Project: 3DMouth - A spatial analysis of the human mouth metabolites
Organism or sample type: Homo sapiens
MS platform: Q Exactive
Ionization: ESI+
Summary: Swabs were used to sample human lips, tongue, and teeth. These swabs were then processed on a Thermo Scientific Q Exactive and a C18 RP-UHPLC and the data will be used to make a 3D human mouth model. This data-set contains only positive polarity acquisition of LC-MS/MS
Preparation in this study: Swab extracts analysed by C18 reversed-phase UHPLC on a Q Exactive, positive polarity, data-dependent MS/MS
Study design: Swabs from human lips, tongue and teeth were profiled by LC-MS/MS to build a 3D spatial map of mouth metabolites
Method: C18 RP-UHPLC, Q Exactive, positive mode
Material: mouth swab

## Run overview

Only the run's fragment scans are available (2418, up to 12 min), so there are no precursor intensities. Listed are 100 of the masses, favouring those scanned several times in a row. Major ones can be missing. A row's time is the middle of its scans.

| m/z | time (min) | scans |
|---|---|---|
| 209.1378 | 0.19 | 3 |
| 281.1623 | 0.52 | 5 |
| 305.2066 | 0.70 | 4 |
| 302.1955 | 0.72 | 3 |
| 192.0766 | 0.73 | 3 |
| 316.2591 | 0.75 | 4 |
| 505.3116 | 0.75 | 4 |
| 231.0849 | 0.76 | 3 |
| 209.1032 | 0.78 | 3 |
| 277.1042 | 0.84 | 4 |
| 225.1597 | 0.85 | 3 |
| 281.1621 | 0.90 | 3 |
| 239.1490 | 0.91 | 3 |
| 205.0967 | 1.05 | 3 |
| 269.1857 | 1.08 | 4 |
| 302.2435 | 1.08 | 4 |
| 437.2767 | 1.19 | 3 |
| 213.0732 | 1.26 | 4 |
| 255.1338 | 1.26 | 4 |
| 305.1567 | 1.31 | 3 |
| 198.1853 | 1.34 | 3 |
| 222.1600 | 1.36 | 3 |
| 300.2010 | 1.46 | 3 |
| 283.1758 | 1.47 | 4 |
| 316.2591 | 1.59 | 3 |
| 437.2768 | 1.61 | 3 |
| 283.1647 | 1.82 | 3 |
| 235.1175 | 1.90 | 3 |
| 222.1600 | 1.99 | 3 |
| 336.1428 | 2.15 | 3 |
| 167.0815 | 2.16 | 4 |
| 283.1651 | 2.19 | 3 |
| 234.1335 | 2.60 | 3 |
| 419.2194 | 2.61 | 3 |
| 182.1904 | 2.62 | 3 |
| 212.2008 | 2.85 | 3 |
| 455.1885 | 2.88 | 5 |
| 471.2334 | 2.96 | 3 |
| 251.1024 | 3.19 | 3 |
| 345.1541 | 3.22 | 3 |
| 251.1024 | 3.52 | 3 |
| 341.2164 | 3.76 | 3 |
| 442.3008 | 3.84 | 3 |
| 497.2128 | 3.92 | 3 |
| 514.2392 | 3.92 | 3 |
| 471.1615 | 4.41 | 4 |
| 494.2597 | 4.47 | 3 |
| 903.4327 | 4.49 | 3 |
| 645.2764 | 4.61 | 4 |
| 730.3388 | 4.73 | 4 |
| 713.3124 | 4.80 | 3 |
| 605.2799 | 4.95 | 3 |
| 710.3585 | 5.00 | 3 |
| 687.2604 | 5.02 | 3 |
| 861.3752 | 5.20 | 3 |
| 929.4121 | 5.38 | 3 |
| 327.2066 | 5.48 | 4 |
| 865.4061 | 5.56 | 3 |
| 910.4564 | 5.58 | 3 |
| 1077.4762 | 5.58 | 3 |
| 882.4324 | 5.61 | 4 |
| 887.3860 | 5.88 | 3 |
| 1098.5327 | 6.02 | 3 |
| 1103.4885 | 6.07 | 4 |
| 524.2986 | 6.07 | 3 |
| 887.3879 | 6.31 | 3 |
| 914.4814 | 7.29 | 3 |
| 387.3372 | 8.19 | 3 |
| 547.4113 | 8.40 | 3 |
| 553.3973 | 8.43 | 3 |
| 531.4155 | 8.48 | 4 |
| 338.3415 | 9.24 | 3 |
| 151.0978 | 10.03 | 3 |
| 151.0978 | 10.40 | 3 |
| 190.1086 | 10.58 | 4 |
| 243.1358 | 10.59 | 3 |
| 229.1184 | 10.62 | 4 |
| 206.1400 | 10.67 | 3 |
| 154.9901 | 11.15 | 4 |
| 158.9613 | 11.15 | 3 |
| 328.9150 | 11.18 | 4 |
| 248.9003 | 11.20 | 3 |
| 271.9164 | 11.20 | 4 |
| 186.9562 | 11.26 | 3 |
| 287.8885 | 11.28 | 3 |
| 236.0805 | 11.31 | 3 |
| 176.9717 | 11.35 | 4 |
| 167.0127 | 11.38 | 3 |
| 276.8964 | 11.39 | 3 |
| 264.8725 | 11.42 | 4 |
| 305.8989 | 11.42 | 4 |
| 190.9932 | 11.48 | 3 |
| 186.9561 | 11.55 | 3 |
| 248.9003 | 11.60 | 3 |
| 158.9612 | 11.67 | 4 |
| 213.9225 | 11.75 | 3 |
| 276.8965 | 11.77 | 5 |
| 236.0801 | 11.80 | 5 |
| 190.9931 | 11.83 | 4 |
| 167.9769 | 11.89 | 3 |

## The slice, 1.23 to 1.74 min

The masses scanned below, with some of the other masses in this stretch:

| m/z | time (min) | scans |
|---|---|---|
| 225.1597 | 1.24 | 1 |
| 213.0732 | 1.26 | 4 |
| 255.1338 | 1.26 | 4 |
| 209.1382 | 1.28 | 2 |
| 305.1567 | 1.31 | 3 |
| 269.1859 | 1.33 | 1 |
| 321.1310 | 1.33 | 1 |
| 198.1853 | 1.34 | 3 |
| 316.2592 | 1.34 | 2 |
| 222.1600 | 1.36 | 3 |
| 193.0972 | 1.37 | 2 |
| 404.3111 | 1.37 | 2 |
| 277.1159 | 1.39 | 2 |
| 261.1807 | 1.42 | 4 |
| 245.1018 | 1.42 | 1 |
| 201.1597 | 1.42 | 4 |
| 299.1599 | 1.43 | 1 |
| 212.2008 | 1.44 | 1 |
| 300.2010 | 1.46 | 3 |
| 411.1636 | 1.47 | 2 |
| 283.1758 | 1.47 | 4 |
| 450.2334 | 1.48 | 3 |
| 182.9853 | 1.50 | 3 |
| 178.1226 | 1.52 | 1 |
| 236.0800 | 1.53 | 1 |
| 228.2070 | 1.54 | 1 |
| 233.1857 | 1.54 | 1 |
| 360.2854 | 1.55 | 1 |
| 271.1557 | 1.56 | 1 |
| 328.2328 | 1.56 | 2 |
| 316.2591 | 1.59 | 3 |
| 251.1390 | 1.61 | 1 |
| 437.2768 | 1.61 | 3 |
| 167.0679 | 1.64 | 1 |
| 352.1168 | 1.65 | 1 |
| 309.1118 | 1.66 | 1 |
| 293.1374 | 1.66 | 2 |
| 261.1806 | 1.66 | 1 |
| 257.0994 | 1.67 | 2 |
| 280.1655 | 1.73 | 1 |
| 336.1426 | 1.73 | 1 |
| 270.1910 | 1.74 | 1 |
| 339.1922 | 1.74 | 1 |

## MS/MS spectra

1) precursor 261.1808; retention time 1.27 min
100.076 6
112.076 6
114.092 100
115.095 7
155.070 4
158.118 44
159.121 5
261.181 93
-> Ion C12H25N2O4+, likely [M+H]+ of C12H24N2O4; structure open. Confidence 0.97.
Annotated peaks: 100.076 C5H10NO+ | 112.076 C6H10NO+ | 114.092 C6H12NO+ | 158.118 C8H16NO2+ | 261.181 C12H25N2O4+ (precursor)
Candidates for C12H24N2O4 [M+H]+, with the chance of each: [O-][N+]1(CCOCCN2CCOCC2)CCOCC1 (in silico) 0.12 | other 0.88

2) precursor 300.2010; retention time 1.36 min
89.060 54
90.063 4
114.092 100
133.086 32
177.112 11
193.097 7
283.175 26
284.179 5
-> The ion is C12H30NO7+. Confidence 1.00.
Annotated peaks: 89.060 C4H9O2+ | 133.086 C6H13O3+ | 283.175 C12H27O7+

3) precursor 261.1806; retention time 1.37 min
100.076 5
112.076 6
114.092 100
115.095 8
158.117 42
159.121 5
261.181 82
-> Ion C12H25N2O4+, likely [M+H]+ of C12H24N2O4; structure open. Confidence 0.97.
Annotated peaks: 100.076 C5H10NO+ | 112.076 C6H10NO+ | 114.092 C6H12NO+ | 158.117 C8H16NO2+ | 261.181 C12H25N2O4+ (precursor)
Candidates for C12H24N2O4 [M+H]+, with the chance of each: [O-][N+]1(CCOCCN2CCOCC2)CCOCC1 (in silico) 0.12 | other 0.88

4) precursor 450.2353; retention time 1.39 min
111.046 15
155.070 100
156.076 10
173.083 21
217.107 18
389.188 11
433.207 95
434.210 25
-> The ion is C20H36NO10+. Confidence 0.99.
Annotated peaks: 173.083 C11H11NO+• | 217.107 C10H17O5+ | 433.207 C20H33O10+

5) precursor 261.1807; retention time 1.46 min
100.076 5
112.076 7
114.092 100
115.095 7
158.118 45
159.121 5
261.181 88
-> Ion C12H25N2O4+, likely [M+H]+ of C12H24N2O4; structure open. Confidence 0.97.
Annotated peaks: 100.076 C5H10NO+ | 112.076 C6H10NO+ | 114.092 C6H12NO+ | 158.118 C8H16NO2+ | 261.181 C12H25N2O4+ (precursor)
Candidates for C12H24N2O4 [M+H]+, with the chance of each: [O-][N+]1(CCOCCN2CCOCC2)CCOCC1 (in silico) 0.12 | other 0.88

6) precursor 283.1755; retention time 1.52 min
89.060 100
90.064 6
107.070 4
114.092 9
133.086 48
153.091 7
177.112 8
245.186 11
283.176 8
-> [M+H]+ of Hexaethylene glycol (C12H26O7); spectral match. OCCOCCOCCOCCOCCOCCO Regioisomers cannot be ruled out by MS2.
Annotated peaks: 89.060 C4H9O2+ (piece *CCOCCO) | 133.086 C6H13O3+ (piece *CCOCCOCCO) | 177.112 C8H17O4+ (piece *CCOCCOCCOCCO) | 283.176 C12H27O7+ (precursor)

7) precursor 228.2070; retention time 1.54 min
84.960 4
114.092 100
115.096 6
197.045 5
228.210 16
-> Tentative formulas, best first: C12H26N3O+ 0.14.

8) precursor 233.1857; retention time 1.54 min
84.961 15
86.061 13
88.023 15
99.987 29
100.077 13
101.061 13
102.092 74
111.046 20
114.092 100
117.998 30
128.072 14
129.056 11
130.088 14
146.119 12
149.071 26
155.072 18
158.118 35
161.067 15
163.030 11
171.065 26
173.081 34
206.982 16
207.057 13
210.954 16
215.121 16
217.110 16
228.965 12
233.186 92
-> Ion C11H25N2O3+, likely [M+H]+ of C11H24N2O3; structure open. Much of the strong signal is not assigned to this ion.

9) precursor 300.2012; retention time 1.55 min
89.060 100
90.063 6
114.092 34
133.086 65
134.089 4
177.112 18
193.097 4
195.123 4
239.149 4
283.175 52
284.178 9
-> The ion is C12H30NO7+. Confidence 1.00. Likely class: Organooxygen compounds.
Annotated peaks: 89.060 C4H9O2+ | 133.086 C6H13O3+ | 195.123 C8H19O5+ | 239.149 C10H23O6+ | 283.175 C12H27O7+

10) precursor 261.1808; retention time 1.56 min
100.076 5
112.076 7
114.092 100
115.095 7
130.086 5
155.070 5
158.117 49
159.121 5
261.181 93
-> Ion C12H25N2O4+, likely [M+H]+ of C12H24N2O4; structure open. Confidence 0.97.
Annotated peaks: 100.076 C5H10NO+ | 112.076 C6H10NO+ | 114.092 C6H12NO+ | 130.086 C6H12NO2+ | 158.117 C8H16NO2+ | 261.181 C12H25N2O4+ (precursor)
Candidates for C12H24N2O4 [M+H]+, with the chance of each: [O-][N+]1(CCOCCN2CCOCC2)CCOCC1 (in silico) 0.12 | other 0.88

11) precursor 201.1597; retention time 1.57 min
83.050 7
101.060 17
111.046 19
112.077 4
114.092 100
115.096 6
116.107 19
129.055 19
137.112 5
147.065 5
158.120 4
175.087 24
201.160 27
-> Ion C10H21N2O2+, likely [M+H]+ of C10H20N2O2; structure open. Confidence 0.93.
Annotated peaks: 83.050 C5H7O+ | 101.060 C5H9O2+ | 114.092 C6H12NO+ | 116.107 C6H14NO+ | 201.160 C10H21N2O2+ (precursor)

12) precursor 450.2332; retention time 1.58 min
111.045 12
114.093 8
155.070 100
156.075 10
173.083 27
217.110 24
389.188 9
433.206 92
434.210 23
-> The ion is C20H36NO10+. Confidence 0.99.
Annotated peaks: 111.045 C6H7O2+ | 173.083 C11H11NO+• | 217.110 C13H15NO2+• | 433.206 C20H33O10+

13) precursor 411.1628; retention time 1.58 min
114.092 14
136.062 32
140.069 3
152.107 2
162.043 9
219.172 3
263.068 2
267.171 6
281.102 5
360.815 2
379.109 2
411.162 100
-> Ion C16H23N6O7+, likely [M+H]+ of C16H22N6O7; structure open. A better scan would help confirm this. Confidence 0.75.
Annotated peaks: 114.092 C6H12NO+ | 136.062 C5H6N5+ | 140.069 C5H8N4O+• | 152.107 C9H14NO+ | 162.043 C8H6N2O2+• | 267.171 C14H23N2O3+ | 411.162 C16H23N6O7+ (precursor)

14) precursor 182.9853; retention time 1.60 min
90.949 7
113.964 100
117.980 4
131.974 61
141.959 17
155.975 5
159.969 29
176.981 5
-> Reads as inorganic or metal-containing ion. Confidence 0.80.

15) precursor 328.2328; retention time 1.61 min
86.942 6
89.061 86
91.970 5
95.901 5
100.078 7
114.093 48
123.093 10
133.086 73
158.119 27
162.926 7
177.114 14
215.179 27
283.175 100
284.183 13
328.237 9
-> Ion formula probably C14H34NO7+. A better scan would help confirm this.

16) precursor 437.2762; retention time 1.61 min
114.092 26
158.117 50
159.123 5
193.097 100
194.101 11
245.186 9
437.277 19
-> Ion formula probably C22H37N4O5+. Confidence 0.61.
Annotated peaks: 114.092 C6H12NO+ | 158.117 C8H16NO2+ | 193.097 C10H13N2O2+ | 245.186 C12H25N2O3+ | 437.277 C22H37N4O5+ (precursor)

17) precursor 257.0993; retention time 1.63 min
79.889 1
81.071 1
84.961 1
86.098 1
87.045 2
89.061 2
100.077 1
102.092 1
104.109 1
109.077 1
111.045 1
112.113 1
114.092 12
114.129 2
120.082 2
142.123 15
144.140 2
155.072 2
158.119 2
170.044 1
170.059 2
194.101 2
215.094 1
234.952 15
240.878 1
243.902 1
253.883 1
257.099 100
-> Small ions: 114.092 C6H12NO+, 89.061 C4H9O2+.

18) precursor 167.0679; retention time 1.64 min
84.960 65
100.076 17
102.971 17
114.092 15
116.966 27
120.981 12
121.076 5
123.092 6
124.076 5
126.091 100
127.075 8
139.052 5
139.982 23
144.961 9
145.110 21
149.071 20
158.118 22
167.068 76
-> Small ions: 100.076 C5H10NO+.

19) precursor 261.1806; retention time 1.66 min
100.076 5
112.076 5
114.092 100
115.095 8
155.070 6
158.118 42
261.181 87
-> Ion C12H25N2O4+, likely [M+H]+ of C12H24N2O4; structure open. Confidence 0.97.
Annotated peaks: 100.076 C5H10NO+ | 112.076 C6H10NO+ | 114.092 C6H12NO+ | 158.118 C8H16NO2+ | 261.181 C12H25N2O4+ (precursor)
Candidates for C12H24N2O4 [M+H]+, with the chance of each: [O-][N+]1(CCOCCN2CCOCC2)CCOCC1 (in silico) 0.12 | other 0.88

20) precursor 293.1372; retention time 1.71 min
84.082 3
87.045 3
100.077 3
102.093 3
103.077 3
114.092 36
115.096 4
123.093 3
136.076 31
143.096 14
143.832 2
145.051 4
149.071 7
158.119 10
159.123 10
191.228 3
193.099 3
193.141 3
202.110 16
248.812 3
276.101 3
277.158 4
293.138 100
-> Ion C15H18N4NaO+, likely [M+Na]+ of C15H18N4O; structure open. Another ion of the same compound would help confirm this. Confidence 0.72.
Annotated peaks: 84.082 C5H10N+ | 100.077 C5H10NO+ | 114.092 C6H12NO+ | 123.093 C7H11N2+ | 136.076 C8H10NO+ | 145.051 C7H5N4+ | 149.071 C8H9N2O+ | 202.110 C12H14N2O+• | 293.138 C15H18N4NaO+ (precursor)

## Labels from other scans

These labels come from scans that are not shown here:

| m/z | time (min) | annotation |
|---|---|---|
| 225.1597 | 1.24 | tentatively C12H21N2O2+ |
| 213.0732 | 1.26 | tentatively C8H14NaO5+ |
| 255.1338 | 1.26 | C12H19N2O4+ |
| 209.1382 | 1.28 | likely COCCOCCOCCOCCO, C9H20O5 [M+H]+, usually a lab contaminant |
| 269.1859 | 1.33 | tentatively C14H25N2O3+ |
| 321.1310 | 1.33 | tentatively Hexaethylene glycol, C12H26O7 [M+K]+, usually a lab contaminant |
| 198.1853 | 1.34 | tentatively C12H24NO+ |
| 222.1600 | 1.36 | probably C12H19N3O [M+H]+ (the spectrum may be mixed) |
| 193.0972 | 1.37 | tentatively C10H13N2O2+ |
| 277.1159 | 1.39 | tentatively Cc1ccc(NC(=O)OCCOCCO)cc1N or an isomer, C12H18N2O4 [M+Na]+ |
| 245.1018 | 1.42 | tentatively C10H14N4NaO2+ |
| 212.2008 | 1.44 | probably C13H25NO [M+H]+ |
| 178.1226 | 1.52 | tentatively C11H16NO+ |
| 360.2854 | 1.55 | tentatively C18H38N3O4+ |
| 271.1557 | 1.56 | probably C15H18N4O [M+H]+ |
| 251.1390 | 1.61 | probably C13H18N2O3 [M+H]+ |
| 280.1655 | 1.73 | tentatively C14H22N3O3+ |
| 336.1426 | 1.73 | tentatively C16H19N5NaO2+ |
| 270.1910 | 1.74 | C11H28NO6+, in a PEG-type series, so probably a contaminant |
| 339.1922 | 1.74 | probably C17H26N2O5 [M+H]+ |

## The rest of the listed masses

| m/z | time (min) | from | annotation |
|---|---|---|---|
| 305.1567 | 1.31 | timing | probably [M+Na]+ of the molecule that gives 321.1310 (tentatively Hexaethylene glycol), usually a lab contaminant |
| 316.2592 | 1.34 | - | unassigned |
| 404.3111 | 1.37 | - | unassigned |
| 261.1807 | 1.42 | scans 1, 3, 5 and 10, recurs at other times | probably C12H24N2O4 [M+H]+ (perhaps background, or a peak's tail) |
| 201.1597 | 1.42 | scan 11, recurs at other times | probably C10H20N2O2 [M+H]+ (perhaps background, or a peak's tail) |
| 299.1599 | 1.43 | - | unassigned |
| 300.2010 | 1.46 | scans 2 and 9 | C12H30NO7+ |
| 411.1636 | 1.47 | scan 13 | probably C16H22N6O7 [M+H]+ |
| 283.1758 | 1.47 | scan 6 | putatively Hexaethylene glycol, C12H26O7 [M+H]+, usually a lab contaminant |
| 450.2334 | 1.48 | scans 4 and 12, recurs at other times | C20H36NO10+ (perhaps background, or a peak's tail) |
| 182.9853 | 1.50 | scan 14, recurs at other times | probably an inorganic or metal-containing ion (perhaps background, or a peak's tail) |
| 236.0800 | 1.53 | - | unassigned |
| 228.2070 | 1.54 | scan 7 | unassigned |
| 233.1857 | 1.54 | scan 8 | probably C11H24N2O3 [M+H]+ (the spectrum may be mixed) |
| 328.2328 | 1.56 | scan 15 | tentatively C14H34NO7+ |
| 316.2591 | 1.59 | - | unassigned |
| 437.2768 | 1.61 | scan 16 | tentatively C22H37N4O5+ |
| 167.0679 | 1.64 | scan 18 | unassigned |
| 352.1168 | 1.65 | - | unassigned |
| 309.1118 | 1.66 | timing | probably [M+K]+ of the molecule that gives 293.1374 (C15H18N4O) |
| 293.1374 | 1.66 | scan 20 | probably C15H18N4O [M+Na]+ |
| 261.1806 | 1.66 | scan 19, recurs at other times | probably C12H24N2O4 [M+H]+ (perhaps background, or a peak's tail) |
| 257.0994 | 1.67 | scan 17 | unassigned |

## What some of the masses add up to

- At 1.33 min, 2 masses probably come from one molecule, tentatively Hexaethylene glycol (C12H26O7), usually a lab contaminant: 321.1310 [M+K]+ and 305.1567 [M+Na]+.
- At 1.66 min, 2 masses probably come from one molecule, C15H18N4O: 293.1374 [M+Na]+ and 309.1118 [M+K]+.